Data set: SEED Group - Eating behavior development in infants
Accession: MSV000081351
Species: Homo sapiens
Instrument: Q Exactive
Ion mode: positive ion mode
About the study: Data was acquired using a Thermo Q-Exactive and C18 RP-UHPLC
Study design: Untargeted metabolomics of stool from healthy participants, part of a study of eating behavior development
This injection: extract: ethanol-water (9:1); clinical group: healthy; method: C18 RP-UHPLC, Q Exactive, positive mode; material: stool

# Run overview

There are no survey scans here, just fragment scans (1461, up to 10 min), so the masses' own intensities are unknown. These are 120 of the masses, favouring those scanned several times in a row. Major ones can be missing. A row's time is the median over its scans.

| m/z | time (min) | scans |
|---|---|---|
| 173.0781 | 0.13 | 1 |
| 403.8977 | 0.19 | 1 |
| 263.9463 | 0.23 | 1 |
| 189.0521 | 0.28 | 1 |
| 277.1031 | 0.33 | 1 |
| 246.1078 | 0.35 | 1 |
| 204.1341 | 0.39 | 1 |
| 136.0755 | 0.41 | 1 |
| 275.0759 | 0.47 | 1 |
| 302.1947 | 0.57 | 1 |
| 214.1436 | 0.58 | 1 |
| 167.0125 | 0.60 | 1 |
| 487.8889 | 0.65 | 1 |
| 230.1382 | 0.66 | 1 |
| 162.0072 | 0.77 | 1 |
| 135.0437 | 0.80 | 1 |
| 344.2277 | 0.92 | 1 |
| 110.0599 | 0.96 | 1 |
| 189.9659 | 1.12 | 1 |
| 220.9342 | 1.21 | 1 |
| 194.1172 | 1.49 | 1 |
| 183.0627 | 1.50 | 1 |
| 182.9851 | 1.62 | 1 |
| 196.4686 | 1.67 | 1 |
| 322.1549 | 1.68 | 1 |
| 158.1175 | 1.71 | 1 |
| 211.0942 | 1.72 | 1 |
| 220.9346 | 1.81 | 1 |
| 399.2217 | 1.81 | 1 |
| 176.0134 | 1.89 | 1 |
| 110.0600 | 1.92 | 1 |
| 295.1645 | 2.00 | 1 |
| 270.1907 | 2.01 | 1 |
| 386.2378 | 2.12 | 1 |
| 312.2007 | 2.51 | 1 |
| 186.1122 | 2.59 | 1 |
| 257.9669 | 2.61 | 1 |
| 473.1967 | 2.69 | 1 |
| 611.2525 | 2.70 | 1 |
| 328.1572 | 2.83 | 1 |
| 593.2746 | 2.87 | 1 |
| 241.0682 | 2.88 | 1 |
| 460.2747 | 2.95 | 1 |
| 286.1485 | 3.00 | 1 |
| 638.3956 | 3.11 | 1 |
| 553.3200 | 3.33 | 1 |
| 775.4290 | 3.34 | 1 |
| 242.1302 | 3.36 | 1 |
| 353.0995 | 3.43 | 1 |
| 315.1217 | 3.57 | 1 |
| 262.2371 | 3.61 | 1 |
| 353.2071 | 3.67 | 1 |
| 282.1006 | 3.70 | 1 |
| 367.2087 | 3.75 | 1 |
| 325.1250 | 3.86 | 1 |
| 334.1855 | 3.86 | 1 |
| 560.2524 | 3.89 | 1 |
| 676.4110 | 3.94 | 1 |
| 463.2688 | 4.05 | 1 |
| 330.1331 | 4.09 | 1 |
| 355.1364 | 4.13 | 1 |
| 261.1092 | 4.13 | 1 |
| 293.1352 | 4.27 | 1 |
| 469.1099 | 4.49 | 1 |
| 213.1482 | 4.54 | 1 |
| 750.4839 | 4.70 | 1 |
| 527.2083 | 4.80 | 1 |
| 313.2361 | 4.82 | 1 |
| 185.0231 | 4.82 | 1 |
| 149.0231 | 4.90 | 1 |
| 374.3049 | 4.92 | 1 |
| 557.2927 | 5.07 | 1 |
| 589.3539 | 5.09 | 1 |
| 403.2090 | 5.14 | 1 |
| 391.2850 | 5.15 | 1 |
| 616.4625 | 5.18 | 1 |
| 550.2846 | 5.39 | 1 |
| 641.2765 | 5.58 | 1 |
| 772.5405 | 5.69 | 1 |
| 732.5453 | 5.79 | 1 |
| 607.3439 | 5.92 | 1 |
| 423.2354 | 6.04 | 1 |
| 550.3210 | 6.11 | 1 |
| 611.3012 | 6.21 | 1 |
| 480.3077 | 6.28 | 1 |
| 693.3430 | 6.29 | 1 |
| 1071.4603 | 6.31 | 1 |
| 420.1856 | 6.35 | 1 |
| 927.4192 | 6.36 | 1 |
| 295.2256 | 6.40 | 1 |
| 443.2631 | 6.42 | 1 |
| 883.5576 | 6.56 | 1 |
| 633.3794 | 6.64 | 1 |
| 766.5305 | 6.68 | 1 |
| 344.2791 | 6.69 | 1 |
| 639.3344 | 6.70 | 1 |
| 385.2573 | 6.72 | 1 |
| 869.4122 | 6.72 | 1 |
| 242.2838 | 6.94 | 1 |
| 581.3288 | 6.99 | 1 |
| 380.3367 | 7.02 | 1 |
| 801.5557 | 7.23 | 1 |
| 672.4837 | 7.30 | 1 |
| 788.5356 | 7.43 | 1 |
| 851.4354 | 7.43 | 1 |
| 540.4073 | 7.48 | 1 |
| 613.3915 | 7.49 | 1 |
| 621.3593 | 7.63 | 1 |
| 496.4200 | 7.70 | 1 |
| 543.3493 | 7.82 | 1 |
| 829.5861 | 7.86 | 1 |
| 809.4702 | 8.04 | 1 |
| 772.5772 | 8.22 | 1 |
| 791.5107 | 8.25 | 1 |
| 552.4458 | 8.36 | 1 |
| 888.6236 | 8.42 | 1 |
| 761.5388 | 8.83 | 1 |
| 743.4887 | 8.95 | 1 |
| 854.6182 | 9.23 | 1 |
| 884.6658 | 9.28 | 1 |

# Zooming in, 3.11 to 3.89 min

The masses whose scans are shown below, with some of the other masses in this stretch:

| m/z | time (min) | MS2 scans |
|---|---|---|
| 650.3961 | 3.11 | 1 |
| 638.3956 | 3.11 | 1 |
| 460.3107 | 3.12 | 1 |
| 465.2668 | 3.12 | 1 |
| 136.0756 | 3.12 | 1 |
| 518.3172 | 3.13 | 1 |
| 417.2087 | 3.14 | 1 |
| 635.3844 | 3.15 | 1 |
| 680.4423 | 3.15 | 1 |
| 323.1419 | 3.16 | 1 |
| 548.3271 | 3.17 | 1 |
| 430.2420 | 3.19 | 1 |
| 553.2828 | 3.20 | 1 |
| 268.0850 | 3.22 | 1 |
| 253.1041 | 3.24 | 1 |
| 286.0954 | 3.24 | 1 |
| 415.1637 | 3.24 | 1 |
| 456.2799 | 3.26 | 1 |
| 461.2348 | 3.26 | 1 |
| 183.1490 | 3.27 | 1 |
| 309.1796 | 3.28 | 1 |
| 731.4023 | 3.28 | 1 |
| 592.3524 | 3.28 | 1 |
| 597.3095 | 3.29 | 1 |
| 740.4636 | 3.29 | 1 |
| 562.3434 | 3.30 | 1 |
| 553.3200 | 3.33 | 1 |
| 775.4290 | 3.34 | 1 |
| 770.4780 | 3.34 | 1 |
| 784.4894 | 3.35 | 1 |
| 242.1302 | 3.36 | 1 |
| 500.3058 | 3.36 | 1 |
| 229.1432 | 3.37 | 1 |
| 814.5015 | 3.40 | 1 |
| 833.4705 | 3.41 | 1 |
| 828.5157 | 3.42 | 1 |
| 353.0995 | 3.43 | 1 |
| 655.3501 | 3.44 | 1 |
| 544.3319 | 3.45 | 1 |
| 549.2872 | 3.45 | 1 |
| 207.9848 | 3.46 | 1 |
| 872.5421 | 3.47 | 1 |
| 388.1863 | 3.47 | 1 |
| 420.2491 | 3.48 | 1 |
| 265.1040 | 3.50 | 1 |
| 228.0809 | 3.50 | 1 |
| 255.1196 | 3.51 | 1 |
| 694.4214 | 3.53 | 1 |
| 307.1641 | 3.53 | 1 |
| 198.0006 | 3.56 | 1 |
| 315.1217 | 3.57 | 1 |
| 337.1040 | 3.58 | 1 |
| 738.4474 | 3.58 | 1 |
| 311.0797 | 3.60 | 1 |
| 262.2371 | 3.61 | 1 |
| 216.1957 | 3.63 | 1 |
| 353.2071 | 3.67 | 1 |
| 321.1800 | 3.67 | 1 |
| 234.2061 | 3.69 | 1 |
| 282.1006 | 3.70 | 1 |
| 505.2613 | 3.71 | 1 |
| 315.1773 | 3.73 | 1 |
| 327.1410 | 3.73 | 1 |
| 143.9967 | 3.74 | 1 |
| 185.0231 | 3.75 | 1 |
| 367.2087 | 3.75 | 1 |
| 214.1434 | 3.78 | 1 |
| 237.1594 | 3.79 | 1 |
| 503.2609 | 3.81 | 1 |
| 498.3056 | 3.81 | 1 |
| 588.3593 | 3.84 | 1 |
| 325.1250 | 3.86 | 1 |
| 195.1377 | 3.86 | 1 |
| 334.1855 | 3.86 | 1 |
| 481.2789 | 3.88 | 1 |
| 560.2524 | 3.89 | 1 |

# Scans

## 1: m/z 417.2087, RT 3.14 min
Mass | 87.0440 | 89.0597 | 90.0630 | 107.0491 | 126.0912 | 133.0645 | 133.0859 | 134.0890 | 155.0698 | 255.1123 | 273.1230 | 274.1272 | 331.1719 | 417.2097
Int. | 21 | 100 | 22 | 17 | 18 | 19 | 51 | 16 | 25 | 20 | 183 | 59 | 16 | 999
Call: Ion formula C18H34NaO9+; adduct and structure open. This ion alone may not settle the call.

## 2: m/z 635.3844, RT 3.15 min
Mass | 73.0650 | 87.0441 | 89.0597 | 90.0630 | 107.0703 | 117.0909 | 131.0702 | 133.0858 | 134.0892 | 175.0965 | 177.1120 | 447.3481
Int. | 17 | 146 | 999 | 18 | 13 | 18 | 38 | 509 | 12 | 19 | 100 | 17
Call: Likely HO-PEG14-OH, OCCOCCOCCOCCOCCOCCOCCOCCOCCOCCOCCOCCOCCOCCO (C28H58O15, [M+H]+). Confidence 0.83. Likely class: Organooxygen compounds.
Possible structures for C28H58O15 [M+H]+ (probability):
- HO-PEG14-OH, OCCOCCOCCOCCOCCOCCOCCOCCOCCOCCOCCOCCOCCOCCO: 0.83
- not listed: 0.17
Assigned peaks:
- 177.1120 = C8H17O4+ from *CCOCCOCCOCCO
- 89.0597 = C4H9O2+ from *CCOCCO
- 87.0441 = C4H7O2+

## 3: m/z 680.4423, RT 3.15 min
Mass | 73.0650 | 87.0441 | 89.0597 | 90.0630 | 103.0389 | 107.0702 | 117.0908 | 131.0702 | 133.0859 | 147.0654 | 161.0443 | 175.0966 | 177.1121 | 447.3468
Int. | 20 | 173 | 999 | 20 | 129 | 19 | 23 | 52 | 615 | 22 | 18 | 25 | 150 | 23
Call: Ion C30H66NO15+, likely [M+NH4]+ of C30H62O15; structure open. Confidence 0.87.
Possible structures for C30H62O15 [M+NH4]+ (probability):
- CCOCCOCCOCCOCCOCCOCCOCCOCCOCCOCCOCCOCCOCCOCCO: 0.43
- OCCOCCOCCOCCOCCOCCOCCCCOCCOCCOCCOCCOCCOCCOCCO: 0.17
- not listed: 0.40
Assigned peaks:
- 177.1121 = C8H17O4+
- 131.0702 = C6H11O3+
- 103.0389 = C4H7O3+
- 89.0597 = C4H9O2+
- 87.0441 = C4H7O2+

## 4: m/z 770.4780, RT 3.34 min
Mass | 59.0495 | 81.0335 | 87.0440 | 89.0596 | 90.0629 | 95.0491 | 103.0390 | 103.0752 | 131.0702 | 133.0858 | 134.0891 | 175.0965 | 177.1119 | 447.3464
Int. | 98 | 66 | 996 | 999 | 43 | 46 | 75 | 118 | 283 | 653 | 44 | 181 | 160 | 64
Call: Ion formula probably C33H72NO18+. Confidence 0.62.
Assigned peaks:
- 177.1119 = C8H17O4+
- 175.0965 = C8H15O4+
- 131.0702 = C6H11O3+
- 103.0752 = C5H11O2+
- 103.0390 = C4H7O3+
- 95.0491 = C6H7O+
- 89.0596 = C4H9O2+
- 87.0440 = C4H7O2+
- 81.0335 = C5H5O+
- 59.0495 = C3H7O+

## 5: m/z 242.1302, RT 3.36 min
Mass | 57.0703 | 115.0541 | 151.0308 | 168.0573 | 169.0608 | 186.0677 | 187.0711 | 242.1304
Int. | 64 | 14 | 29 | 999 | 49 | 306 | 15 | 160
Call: C13H20ClNO, seen as [M+H]+; assigned to threo-Dihydrobupropion, CC(NC(C)(C)C)C(O)c1cccc(Cl)c1. Confidence 0.97. Likely class: Benzene and substituted derivatives.
Possible structures for C13H20ClNO [M+H]+ (probability):
- threo-Dihydrobupropion, CC(NC(C)(C)C)C(O)c1cccc(Cl)c1: 0.97
- not listed: 0.03
Assigned peaks:
- 242.1304 = precursor
- 186.0677 = C9H13ClNO+ from *NC(C)C(O)c1cccc(Cl)c1
- 168.0573 = C9H11ClN+ (loss of C4H10O)
- 57.0703 = C4H9+ from *C(C)(C)C

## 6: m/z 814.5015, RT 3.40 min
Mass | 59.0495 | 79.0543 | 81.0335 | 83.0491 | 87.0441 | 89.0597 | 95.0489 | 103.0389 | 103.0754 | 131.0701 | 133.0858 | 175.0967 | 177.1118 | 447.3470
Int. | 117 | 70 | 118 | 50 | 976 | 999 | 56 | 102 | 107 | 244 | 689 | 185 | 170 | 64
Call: Ion C35H76NO19+, likely [M+NH4]+ of C35H72O19; structure open. This scan alone may not settle the call. Confidence 0.76.
Assigned peaks:
- 447.3470 = C28H47O4+
- 177.1118 = C8H17O4+
- 175.0967 = C8H15O4+
- 131.0701 = C6H11O3+
- 103.0754 = C5H11O2+
- 103.0389 = C4H7O3+
- 95.0489 = C6H7O+
- 89.0597 = C4H9O2+
- 87.0441 = C4H7O2+
- 83.0491 = C5H7O+
- 81.0335 = C5H5O+
- 79.0543 = C6H7+
- 59.0495 = C3H7O+

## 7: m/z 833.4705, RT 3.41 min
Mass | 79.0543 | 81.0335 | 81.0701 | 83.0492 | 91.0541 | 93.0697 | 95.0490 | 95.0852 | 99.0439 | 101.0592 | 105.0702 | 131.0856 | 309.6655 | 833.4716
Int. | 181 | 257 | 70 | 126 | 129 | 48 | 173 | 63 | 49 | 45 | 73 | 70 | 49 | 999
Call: [M+Na]+ of C36H74O19; best candidate, uncertain: OCCOCCOCCOCCOCCOCCOCCOCCOCCOCCOCCOCCOCCOCCOCCOCCOCCOCCO. This ion alone may not settle the call. Confidence 0.64.
Assigned peaks:
- 833.4716 = precursor
- 131.0856 = C10H11+
- 105.0702 = C8H9+
- 101.0592 = C5H9O2+
- 99.0439 = C5H7O2+
- 95.0852 = C7H11+
- 95.0490 = C6H7O+
- 93.0697 = C7H9+
- 91.0541 = C7H7+
- 83.0492 = C5H7O+
- 81.0701 = C6H9+
- 81.0335 = C5H5O+
- 79.0543 = C6H7+

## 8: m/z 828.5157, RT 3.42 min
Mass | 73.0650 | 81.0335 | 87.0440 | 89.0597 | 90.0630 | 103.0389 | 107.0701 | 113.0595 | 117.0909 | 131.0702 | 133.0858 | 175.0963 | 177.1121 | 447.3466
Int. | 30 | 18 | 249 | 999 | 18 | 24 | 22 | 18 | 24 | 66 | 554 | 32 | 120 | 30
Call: Elutes with scan 7, and together they fit one molecule, C36H74O19, as [M+Na]+ there and [M+NH4]+ here. Likely OCCOCCOCCOCCOCCOCCOCCOCCOCCOCCOCCOCCOCCOCCOCCOCCOCCOCCO (C36H74O19, [M+NH4]+). Confidence 0.70.
Possible structures for C36H74O19 [M+NH4]+ (probability):
- OCCOCCOCCOCCOCCOCCOCCOCCOCCOCCOCCOCCOCCOCCOCCOCCOCCOCCO: 0.70
- not listed: 0.30
Assigned peaks:
- 177.1121 = C8H17O4+ from *CCOCCOCCOCCO
- 131.0702 = C6H11O3+
- 89.0597 = C4H9O2+ from *CCOCCO
- 87.0440 = C4H7O2+

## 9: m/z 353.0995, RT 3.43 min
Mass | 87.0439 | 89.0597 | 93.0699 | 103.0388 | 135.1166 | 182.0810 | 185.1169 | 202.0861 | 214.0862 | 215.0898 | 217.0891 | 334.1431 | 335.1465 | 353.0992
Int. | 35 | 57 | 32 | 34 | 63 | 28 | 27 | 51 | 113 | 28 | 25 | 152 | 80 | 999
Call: Small ions: 135.1166 C10H15+, 103.0388 C4H7O3+, 93.0699 C7H9+, 89.0597 C4H9O2+, 87.0439 C4H7O2+. Often a marker: 89.0597 (polyethylene glycol unit); isomers are possible. No confident formula. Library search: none.

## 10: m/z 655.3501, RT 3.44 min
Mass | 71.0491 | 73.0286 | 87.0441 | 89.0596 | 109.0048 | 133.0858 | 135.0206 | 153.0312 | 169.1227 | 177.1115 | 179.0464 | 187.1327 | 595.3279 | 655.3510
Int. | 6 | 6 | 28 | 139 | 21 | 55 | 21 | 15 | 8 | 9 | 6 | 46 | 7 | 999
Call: Ion formula probably C28H56NaO15+. This ion alone may not settle the call. Confidence 0.69.
Assigned peaks:
- 655.3510 = precursor
- 595.3279 = C26H52NaO13+ (loss of C2H4O2)
- 187.1327 = C10H19O3+
- 177.1115 = C8H17O4+
- 169.1227 = C10H17O2+
- 89.0596 = C4H9O2+
- 87.0441 = C4H7O2+
- 73.0286 = C3H5O2+
- 71.0491 = C4H7O+

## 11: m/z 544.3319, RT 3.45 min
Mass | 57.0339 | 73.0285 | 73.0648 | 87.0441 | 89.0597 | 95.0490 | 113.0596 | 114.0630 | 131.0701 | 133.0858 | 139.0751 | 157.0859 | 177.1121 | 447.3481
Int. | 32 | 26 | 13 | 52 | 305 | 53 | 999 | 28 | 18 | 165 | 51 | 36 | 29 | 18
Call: [M+NH4]+ of C24H46O12; best candidate, uncertain: C=C(C)C(=O)OCCOCCOCCOCCOCCOCCOCCOCCOCCOCCO. Confidence 0.52.
Possible structures for C24H46O12 [M+NH4]+ (probability):
- C=C(C)C(=O)OCCOCCOCCOCCOCCOCCOCCOCCOCCOCCO: 0.52
- C#COCCOCCOCCOCCOCCOCCOCCOCCOCCOCCOCCO: 0.07
- not listed: 0.41
Assigned peaks:
- 139.0751 = C8H11O2+
- 113.0596 = C6H9O2+
- 95.0490 = C6H7O+
- 89.0597 = C4H9O2+
- 87.0441 = C4H7O2+

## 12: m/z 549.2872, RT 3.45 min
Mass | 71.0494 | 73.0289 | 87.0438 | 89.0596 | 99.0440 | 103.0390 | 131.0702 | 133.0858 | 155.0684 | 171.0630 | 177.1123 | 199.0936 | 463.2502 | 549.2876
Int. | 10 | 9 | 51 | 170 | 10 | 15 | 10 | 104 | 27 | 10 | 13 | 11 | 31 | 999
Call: Appears at about the same time as scan 11, and together they fit one molecule, C24H46O12, as [M+NH4]+ there and [M+Na]+ here. That would make the ion C24H46NaO12+.
Assigned peaks:
- 549.2876 = precursor
- 463.2502 = C20H40NaO10+ (loss of C4H6O2)
- 199.0936 = C8H16NaO4+
- 177.1123 = C8H17O4+
- 171.0630 = C6H12NaO4+
- 155.0684 = C6H12NaO3+
- 131.0702 = C6H11O3+
- 103.0390 = C4H7O3+
- 99.0440 = C5H7O2+
- 89.0596 = C4H9O2+
- 87.0438 = C4H7O2+
- 73.0289 = C3H5O2+
- 71.0494 = C4H7O+

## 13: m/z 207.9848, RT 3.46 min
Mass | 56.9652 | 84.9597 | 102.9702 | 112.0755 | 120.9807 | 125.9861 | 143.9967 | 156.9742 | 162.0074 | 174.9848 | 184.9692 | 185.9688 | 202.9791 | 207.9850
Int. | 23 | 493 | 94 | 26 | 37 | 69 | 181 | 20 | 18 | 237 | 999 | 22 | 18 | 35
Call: Likely inorganic or metal-containing ion. Confidence 0.80.

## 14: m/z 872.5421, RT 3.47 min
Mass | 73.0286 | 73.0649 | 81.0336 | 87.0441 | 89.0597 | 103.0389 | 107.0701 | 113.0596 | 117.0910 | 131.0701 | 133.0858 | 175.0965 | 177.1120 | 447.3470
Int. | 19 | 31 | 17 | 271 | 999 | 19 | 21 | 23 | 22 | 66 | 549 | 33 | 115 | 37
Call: Likely OCCOCCOCCOCCOCCOCCOCCOCCOCCOCCOCCOCCOCCOCCOCCOCCOCCOCCOCCO (C38H78O20, [M+NH4]+). Confidence 0.73. Likely class: Organooxygen compounds.
Possible structures for C38H78O20 [M+NH4]+ (probability):
- OCCOCCOCCOCCOCCOCCOCCOCCOCCOCCOCCOCCOCCOCCOCCOCCOCCOCCOCCO: 0.73
- not listed: 0.27
Assigned peaks:
- 177.1120 = C8H17O4+ from *CCOCCOCCOCCO
- 131.0701 = C6H11O3+
- 89.0597 = C4H9O2+ from *CCOCCO
- 87.0441 = C4H7O2+

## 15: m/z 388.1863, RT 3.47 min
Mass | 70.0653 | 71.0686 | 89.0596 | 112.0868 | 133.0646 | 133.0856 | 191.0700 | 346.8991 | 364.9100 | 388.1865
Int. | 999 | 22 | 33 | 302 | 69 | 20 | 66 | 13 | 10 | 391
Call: Ion C20H26N3O5+, likely [M+H]+ of C20H25N3O5; structure open. This scan alone may not settle the call. Confidence 0.83.
Assigned peaks:
- 388.1865 = precursor
- 191.0700 = C11H11O3+
- 133.0646 = C9H9O+
- 112.0868 = C5H10N3+
- 70.0653 = C4H8N+

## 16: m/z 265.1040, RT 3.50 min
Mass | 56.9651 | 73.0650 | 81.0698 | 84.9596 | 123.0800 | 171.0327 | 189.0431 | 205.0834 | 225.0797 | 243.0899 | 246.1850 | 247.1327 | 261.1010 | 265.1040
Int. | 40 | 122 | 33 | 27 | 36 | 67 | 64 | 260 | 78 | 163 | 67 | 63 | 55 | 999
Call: Ion formula probably C12H18NaO5+.

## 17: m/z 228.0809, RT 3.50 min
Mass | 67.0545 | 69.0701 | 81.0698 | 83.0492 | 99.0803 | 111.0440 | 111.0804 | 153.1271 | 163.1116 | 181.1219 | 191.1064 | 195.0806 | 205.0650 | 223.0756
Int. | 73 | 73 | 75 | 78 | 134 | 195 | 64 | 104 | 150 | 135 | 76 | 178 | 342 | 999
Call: Small ions: 163.1116 C11H15O+, 111.0804 C7H11O+, 111.0440 C6H7O2+, 99.0803 C6H11O+, 83.0492 C5H7O+, 81.0698 C6H9+, 69.0701 C5H9+, 67.0545 C5H7+. No confident formula. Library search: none.

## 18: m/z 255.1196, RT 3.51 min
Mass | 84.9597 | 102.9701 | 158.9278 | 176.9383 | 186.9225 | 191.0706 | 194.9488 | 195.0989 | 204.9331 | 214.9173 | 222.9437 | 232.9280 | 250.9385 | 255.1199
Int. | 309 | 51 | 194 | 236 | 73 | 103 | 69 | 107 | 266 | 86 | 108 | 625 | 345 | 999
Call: Likely inorganic or metal-containing ion. Confidence 0.80.

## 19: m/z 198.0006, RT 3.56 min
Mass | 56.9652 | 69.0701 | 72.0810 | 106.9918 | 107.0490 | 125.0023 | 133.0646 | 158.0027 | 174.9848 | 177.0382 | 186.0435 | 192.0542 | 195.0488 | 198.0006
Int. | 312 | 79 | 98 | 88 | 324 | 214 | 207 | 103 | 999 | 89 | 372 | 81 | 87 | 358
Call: No confident formula. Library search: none.

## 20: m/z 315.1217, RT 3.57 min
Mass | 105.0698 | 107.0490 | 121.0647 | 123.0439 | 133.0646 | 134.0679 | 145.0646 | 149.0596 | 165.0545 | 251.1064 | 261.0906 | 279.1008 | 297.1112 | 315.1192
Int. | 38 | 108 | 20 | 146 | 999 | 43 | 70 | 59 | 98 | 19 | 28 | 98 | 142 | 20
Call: Ion C18H19O5+, likely [M+H]+ of C18H18O5; structure open. Confidence 0.99.
Possible structures for C18H18O5 [M+H]+ (probability):
- 5-Hydroxyenterolactone, O=C1OCC(Cc2cccc(O)c2)C1Cc1cc(O)cc(O)c1: 0.26
- 4'-Hydroxyenterolactone, O=C1OCC(Cc2ccc(O)c(O)c2)C1Cc1cccc(O)c1: 0.10
- 4-Hydroxyenterolactone, O=C1OCC(Cc2cccc(O)c2)C1Cc1ccc(O)c(O)c1: 0.08
- 6'-Hydroxyenterolactone, O=C1OCC(Cc2cc(O)ccc2O)C1Cc1cccc(O)c1: 0.04
- 6-Hydroxyenterolactone, O=C1OCC(Cc2cccc(O)c2)C1Cc1cc(O)ccc1O: 0.04
- not listed: 0.48
Assigned peaks:
- 315.1192 = precursor
- 297.1112 = C18H17O4+ (loss of H2O)
- 279.1008 = C18H15O3+ (loss of 2 H2O)
- 165.0545 = C9H9O3+
- 149.0596 = C9H9O2+
- 145.0646 = C10H9O+
- 133.0646 = C9H9O+
- 123.0439 = C7H7O2+
- 107.0490 = C7H7O+

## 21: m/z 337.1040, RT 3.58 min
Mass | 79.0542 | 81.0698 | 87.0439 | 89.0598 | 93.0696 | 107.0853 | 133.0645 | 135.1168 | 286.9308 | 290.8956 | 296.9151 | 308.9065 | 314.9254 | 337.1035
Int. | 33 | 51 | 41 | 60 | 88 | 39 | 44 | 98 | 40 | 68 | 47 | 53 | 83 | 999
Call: Comes out with scan 20, and the two masses fit one molecule, C18H18O5, as [M+H]+ there and [M+Na]+ here. Going by this scan only: Small ions: 135.1168 C10H15+, 107.0853 C8H11+, 93.0696 C7H9+, 89.0598 C4H9O2+, 87.0439 C4H7O2+, 81.0698 C6H9+, 79.0542 C6H7+. Often a marker: 89.0598 (polyethylene glycol unit); isomers are possible. No confident formula. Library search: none.

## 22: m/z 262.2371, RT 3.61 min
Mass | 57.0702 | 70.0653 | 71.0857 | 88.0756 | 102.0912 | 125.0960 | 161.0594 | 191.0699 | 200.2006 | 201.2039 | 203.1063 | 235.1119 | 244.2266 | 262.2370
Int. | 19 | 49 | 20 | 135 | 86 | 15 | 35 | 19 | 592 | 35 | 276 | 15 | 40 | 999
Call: [M+H]+ of C14H31NO3; best candidate, uncertain: 2-[2-(2-hydroxyethoxy)ethyl-octylamino]ethanol, CCCCCCCCN(CCO)CCOCCO. Confidence 0.68. Likely class: Organonitrogen compounds.
Possible structures for C14H31NO3 [M+H]+ (probability):
- 2-[2-(2-hydroxyethoxy)ethyl-octylamino]ethanol, CCCCCCCCN(CCO)CCOCCO: 0.68
- not listed: 0.32
Assigned peaks:
- 262.2370 = precursor
- 244.2266 = C14H30NO2+ (loss of H2O)
- 200.2006 = C12H26NO+ (loss of C2H6O2)
- 102.0912 = C5H12NO+
- 88.0756 = C4H10NO+
- 70.0653 = C4H8N+

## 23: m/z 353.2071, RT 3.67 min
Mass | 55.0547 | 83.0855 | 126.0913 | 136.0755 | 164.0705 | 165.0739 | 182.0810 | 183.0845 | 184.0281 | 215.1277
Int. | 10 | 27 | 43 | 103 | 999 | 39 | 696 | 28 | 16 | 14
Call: Ion formula probably C18H29N2O5+. Confidence 0.71.
Assigned peaks:
- 182.0810 = C9H12NO3+
- 164.0705 = C9H10NO2+
- 136.0755 = C8H10NO+
- 126.0913 = C7H12NO+

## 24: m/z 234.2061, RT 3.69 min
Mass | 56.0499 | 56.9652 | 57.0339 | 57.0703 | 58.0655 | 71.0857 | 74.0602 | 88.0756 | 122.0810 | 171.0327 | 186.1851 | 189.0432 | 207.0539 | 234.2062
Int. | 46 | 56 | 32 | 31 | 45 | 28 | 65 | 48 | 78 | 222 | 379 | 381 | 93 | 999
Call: Ion formula probably C12H28NO3+.

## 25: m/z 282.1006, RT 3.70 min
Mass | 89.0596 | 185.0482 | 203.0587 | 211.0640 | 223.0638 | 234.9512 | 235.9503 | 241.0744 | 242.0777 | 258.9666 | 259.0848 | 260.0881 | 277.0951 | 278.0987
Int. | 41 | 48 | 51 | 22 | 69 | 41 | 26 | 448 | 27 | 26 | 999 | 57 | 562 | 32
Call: Likely metal adduct ion. Confidence 0.75.

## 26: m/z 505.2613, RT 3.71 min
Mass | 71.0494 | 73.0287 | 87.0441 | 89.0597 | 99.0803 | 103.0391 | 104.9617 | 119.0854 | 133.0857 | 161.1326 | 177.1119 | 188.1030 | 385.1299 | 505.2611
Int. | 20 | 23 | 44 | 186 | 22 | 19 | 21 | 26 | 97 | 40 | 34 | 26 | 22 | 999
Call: Ion C22H42NaO11+, likely [M+Na]+ of C22H42O11; structure open. This ion alone may not settle the call. Confidence 0.78.
Assigned peaks:
- 505.2611 = precursor
- 177.1119 = C8H17O4+
- 161.1326 = C12H17+
- 119.0854 = C9H11+
- 103.0391 = C4H7O3+
- 99.0803 = C6H11O+
- 89.0597 = C4H9O2+
- 87.0441 = C4H7O2+
- 73.0287 = C3H5O2+
- 71.0494 = C4H7O+

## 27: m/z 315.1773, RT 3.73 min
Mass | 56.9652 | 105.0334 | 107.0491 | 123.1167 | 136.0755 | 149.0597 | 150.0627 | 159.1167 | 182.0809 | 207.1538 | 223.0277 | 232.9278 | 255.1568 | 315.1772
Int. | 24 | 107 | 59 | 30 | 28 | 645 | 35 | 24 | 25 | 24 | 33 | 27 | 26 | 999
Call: Small ions: 107.0491 C7H7O+. No confident formula. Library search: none.

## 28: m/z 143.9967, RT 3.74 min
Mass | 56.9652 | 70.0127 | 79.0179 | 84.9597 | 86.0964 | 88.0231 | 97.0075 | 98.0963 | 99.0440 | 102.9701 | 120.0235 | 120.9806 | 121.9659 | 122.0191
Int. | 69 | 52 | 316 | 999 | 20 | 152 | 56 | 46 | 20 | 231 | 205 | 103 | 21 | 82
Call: Likely inorganic or metal-containing ion. This scan alone may not settle the call. Confidence 0.78.

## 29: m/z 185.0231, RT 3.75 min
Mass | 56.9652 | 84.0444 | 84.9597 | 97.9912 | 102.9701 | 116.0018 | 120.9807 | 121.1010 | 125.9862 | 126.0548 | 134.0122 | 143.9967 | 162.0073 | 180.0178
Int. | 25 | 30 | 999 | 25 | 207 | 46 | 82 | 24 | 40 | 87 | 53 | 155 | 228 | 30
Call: Reads as calcium adduct ion (CaC5H9N2O3+). Confidence 0.93.

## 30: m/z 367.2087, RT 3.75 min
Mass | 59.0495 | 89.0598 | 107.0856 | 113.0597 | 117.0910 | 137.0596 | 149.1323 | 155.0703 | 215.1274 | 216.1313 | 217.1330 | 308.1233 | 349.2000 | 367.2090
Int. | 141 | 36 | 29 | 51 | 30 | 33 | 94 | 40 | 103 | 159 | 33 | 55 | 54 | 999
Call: Ion C18H32NaO6+, likely [M+Na]+ of C18H32O6; structure open. This scan alone may not settle the call. Confidence 0.77.
Assigned peaks:
- 367.2090 = precursor
- 349.2000 = C18H30NaO5+ (loss of H2O)
- 215.1274 = C11H19O4+
- 155.0703 = C8H11O3+
- 149.1323 = C11H17+
- 137.0596 = C8H9O2+
- 117.0910 = C6H13O2+
- 113.0597 = C6H9O2+
- 107.0856 = C8H11+
- 89.0598 = C4H9O2+
- 59.0495 = C3H7O+

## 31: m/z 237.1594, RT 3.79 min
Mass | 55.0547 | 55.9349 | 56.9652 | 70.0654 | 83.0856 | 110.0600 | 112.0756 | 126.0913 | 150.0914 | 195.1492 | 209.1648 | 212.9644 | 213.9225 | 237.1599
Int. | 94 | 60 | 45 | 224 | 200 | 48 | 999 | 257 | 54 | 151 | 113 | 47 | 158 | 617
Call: Ion formula C13H21N2O2+; adduct and structure open. Confidence 0.99.
Assigned peaks:
- 237.1599 = precursor
- 209.1648 = C12H21N2O+ (loss of CO)
- 195.1492 = C11H19N2O+ (loss of C2H2O)
- 150.0914 = C9H12NO+ (loss of C4H9NO)
- 126.0913 = C7H12NO+
- 112.0756 = C6H10NO+
- 110.0600 = C6H8NO+
- 83.0856 = C6H11+
- 70.0654 = C4H8N+
- 55.0547 = C4H7+

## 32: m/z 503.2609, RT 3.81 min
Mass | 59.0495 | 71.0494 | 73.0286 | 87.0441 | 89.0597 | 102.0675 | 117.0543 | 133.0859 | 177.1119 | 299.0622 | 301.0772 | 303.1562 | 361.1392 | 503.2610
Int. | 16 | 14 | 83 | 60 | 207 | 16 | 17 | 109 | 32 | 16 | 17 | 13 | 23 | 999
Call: Ion formula probably C26H40NaO8+. Confidence 0.51.
Assigned peaks:
- 503.2610 = precursor
- 303.1562 = C16H24NaO4+
- 177.1119 = C8H17O4+
- 117.0543 = C5H9O3+
- 89.0597 = C4H9O2+
- 87.0441 = C4H7O2+
- 73.0286 = C3H5O2+
- 71.0494 = C4H7O+
- 59.0495 = C3H7O+

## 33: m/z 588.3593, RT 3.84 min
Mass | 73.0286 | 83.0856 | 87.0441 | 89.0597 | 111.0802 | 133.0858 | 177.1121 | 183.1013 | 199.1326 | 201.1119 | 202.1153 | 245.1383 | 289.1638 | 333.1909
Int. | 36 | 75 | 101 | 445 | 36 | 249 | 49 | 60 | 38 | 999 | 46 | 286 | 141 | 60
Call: Ion C26H54NO13+, likely [M+NH4]+ of C26H50O13; structure open. Confidence 0.98. Likely class: Fatty Acyls.
Possible structures for C26H50O13 [M+NH4]+ (probability):
- O=C(CCCCCCC(=O)OCCOCCOCCOCCOCCO)OCCOCCOCCOCCO (in silico): 0.19
- not listed: 0.81
Assigned peaks:
- 289.1638 = C14H25O6+
- 245.1383 = C12H21O5+
- 201.1119 = C10H17O4+
- 183.1013 = C10H15O3+
- 177.1121 = C8H17O4+
- 89.0597 = C4H9O2+
- 87.0441 = C4H7O2+
- 83.0856 = C6H11+

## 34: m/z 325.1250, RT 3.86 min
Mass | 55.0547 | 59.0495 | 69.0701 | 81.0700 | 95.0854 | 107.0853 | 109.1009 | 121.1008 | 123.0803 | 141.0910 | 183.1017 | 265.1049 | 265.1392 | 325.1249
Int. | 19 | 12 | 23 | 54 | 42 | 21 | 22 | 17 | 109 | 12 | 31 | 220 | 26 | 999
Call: Ion C14H22NaO7+, likely [M+Na]+ of C14H22O7; structure open. Confidence 0.98.
Assigned peaks:
- 325.1249 = precursor
- 265.1049 = C12H18NaO5+ (loss of C2H4O2)
- 183.1017 = C10H15O3+
- 141.0910 = C8H13O2+
- 123.0803 = C8H11O+
- 121.1008 = C9H13+
- 109.1009 = C8H13+
- 107.0853 = C8H11+
- 95.0854 = C7H11+
- 81.0700 = C6H9+
- 69.0701 = C5H9+
- 59.0495 = C3H7O+
- 55.0547 = C4H7+

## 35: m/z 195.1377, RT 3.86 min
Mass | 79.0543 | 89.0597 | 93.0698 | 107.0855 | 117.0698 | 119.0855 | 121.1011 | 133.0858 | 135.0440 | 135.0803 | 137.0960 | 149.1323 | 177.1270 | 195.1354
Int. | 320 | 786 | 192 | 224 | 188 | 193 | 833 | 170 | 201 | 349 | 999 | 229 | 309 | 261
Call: Ion formula C12H19O2+; adduct and structure open. Confidence 1.00.
Assigned peaks:
- 177.1270 = C12H17O+ (loss of H2O)
- 149.1323 = C11H17+ (loss of CH2O2)
- 137.0960 = C9H13O+ (loss of C3H6O)
- 135.0803 = C9H11O+ (loss of C3H8O)
- 121.1011 = C9H13+ (loss of C3H6O2)
- 119.0855 = C9H11+ (loss of C3H8O2)
- 117.0698 = C9H9+
- 107.0855 = C8H11+ (loss of C4H8O2)
- 93.0698 = C7H9+
- 79.0543 = C6H7+

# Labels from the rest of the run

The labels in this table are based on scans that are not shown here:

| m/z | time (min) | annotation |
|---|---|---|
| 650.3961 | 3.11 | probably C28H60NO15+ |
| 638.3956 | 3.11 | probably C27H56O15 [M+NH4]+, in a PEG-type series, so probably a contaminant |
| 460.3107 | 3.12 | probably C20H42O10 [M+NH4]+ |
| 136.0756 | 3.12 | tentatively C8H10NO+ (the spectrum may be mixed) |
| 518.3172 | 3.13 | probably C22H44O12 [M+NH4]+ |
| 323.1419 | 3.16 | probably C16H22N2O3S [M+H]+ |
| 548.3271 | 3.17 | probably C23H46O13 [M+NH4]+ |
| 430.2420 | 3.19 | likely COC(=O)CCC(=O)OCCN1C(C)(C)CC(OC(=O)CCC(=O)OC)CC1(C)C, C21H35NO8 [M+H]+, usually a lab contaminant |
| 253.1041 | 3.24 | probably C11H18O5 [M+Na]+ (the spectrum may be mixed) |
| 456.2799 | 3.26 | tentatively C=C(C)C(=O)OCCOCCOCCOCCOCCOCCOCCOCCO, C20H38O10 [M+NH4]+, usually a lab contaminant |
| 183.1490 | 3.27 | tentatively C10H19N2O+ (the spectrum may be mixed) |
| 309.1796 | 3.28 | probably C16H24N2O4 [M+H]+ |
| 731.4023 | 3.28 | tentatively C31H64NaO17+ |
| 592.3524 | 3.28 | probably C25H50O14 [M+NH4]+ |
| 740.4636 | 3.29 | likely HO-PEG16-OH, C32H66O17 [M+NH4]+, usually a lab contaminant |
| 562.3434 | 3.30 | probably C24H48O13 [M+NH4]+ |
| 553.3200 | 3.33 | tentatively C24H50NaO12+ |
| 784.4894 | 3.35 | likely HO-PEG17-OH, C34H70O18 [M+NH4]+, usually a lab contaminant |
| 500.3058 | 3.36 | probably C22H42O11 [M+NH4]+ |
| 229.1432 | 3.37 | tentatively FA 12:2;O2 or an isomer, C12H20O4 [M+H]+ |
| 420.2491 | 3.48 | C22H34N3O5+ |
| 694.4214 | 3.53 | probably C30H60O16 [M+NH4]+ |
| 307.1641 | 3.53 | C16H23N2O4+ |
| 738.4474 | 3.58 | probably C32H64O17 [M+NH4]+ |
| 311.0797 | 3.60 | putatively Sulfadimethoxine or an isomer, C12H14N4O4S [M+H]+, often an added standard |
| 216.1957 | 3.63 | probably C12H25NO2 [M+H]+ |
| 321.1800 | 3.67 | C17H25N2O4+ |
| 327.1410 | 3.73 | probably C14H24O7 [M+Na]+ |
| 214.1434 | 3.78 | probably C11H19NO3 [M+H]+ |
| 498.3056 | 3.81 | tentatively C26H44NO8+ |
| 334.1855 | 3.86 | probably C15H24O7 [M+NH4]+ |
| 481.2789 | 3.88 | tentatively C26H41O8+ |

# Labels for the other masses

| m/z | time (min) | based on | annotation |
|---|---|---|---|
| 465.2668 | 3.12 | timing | probably [M+Na]+ of the molecule that gives 460.3107 (C20H42O10) |
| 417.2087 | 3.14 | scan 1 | probably C18H34NaO9+ |
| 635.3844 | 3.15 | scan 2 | likely HO-PEG14-OH, C28H58O15 [M+H]+, usually a lab contaminant |
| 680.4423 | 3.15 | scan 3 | probably C30H62O15 [M+NH4]+, in a PEG-type series, so probably a contaminant |
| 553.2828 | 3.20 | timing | probably [M+Na]+ of the molecule that gives 548.3271 (C23H46O13) |
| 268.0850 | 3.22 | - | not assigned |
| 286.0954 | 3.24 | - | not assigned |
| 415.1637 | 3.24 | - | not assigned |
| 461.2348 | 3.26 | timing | probably [M+Na]+ of the molecule that gives 456.2799 (tentatively C=C(C)C(=O)OCCOCCOCCOCCOCCOCCOCCOCCO), usually a lab contaminant |
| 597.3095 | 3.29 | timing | probably [M+Na]+ of the molecule that gives 592.3524 (C25H50O14) |
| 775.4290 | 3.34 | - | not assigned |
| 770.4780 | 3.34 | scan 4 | tentatively C33H72NO18+ |
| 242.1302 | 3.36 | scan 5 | threo-Dihydrobupropion, C13H20ClNO [M+H]+ |
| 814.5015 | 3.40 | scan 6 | probably C35H72O19 [M+NH4]+ |
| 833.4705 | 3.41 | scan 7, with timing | probably [M+Na]+ of the molecule that gives 828.5157 (C36H74O19), usually a lab contaminant |
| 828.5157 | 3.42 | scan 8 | likely OCCOCCOCCOCCOCCOCCOCCOCCOCCOCCOCCOCCOCCOCCOCCOCCOCCOCCO, C36H74O19 [M+NH4]+, usually a lab contaminant |
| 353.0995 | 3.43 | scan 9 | not assigned |
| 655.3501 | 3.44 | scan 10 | tentatively C28H56NaO15+ |
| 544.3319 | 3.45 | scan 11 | tentatively C=C(C)C(=O)OCCOCCOCCOCCOCCOCCOCCOCCOCCOCCO, C24H46O12 [M+NH4]+, usually a lab contaminant |
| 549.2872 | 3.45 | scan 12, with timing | probably [M+Na]+ of the molecule that gives 544.3319 (tentatively C=C(C)C(=O)OCCOCCOCCOCCOCCOCCOCCOCCOCCOCCO), usually a lab contaminant |
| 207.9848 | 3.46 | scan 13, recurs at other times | probably an inorganic or metal-containing ion (perhaps background, or a peak's tail) |
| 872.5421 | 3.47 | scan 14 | likely OCCOCCOCCOCCOCCOCCOCCOCCOCCOCCOCCOCCOCCOCCOCCOCCOCCOCCOCCO, C38H78O20 [M+NH4]+, usually a lab contaminant |
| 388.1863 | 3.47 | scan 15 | probably C20H25N3O5 [M+H]+ |
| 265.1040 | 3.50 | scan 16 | tentatively C12H18NaO5+ |
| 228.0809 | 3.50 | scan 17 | not assigned |
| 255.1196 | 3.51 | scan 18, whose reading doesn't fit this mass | not assigned |
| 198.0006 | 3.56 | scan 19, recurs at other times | not assigned (perhaps background, or a peak's tail) |
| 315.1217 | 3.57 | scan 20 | probably C18H18O5 [M+H]+ |
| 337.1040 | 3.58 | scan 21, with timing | probably [M+Na]+ of the molecule that gives 315.1217 (C18H18O5) |
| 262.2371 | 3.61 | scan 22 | tentatively 2-[2-(2-hydroxyethoxy)ethyl-octylamino]ethanol, C14H31NO3 [M+H]+, usually a lab contaminant |
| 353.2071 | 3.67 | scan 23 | tentatively C18H29N2O5+ |
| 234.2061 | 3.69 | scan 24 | tentatively C12H28NO3+ |
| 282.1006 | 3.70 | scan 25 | probably a metal adduct ion |
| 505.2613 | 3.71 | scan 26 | probably C22H42O11 [M+Na]+ |
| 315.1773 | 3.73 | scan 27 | not assigned |
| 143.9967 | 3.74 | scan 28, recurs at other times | probably an inorganic or metal-containing ion (perhaps background, or a peak's tail) |
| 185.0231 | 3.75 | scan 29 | probably a calcium adduct ion |
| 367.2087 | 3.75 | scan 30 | probably C18H32O6 [M+Na]+ |
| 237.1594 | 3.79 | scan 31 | C13H21N2O2+ |
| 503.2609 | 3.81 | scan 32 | tentatively C26H40NaO8+ |
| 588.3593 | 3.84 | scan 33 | probably C26H50O13 [M+NH4]+ |
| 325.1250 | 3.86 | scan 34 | probably C14H22O7 [M+Na]+ |
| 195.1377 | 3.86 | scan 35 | C12H19O2+ |
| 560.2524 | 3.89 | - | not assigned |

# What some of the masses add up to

- At 3.12 min, 2 masses probably come from one molecule, C20H42O10: 460.3107 [M+NH4]+ and 465.2668 [M+Na]+.
- At 3.17 min, 2 masses probably come from one molecule, C23H46O13: 548.3271 [M+NH4]+ and 553.2828 [M+Na]+.
- At 3.26 min, 2 masses probably come from one molecule, tentatively C=C(C)C(=O)OCCOCCOCCOCCOCCOCCOCCOCCO (C20H38O10), usually a lab contaminant: 456.2799 [M+NH4]+ and 461.2348 [M+Na]+.
- At 3.28 min, 2 masses probably come from one molecule, C25H50O14: 592.3524 [M+NH4]+ and 597.3095 [M+Na]+.
- At 3.42 min, 2 masses probably come from one molecule, likely OCCOCCOCCOCCOCCOCCOCCOCCOCCOCCOCCOCCOCCOCCOCCOCCOCCOCCO (C36H74O19), usually a lab contaminant: 828.5157 [M+NH4]+ and 833.4705 [M+Na]+.
- At 3.45 min, 2 masses probably come from one molecule, tentatively C=C(C)C(=O)OCCOCCOCCOCCOCCOCCOCCOCCOCCOCCO (C24H46O12), usually a lab contaminant: 544.3319 [M+NH4]+ and 549.2872 [M+Na]+.
- At 3.57 min, 2 masses probably come from one molecule, C18H18O5: 315.1217 [M+H]+ and 337.1040 [M+Na]+.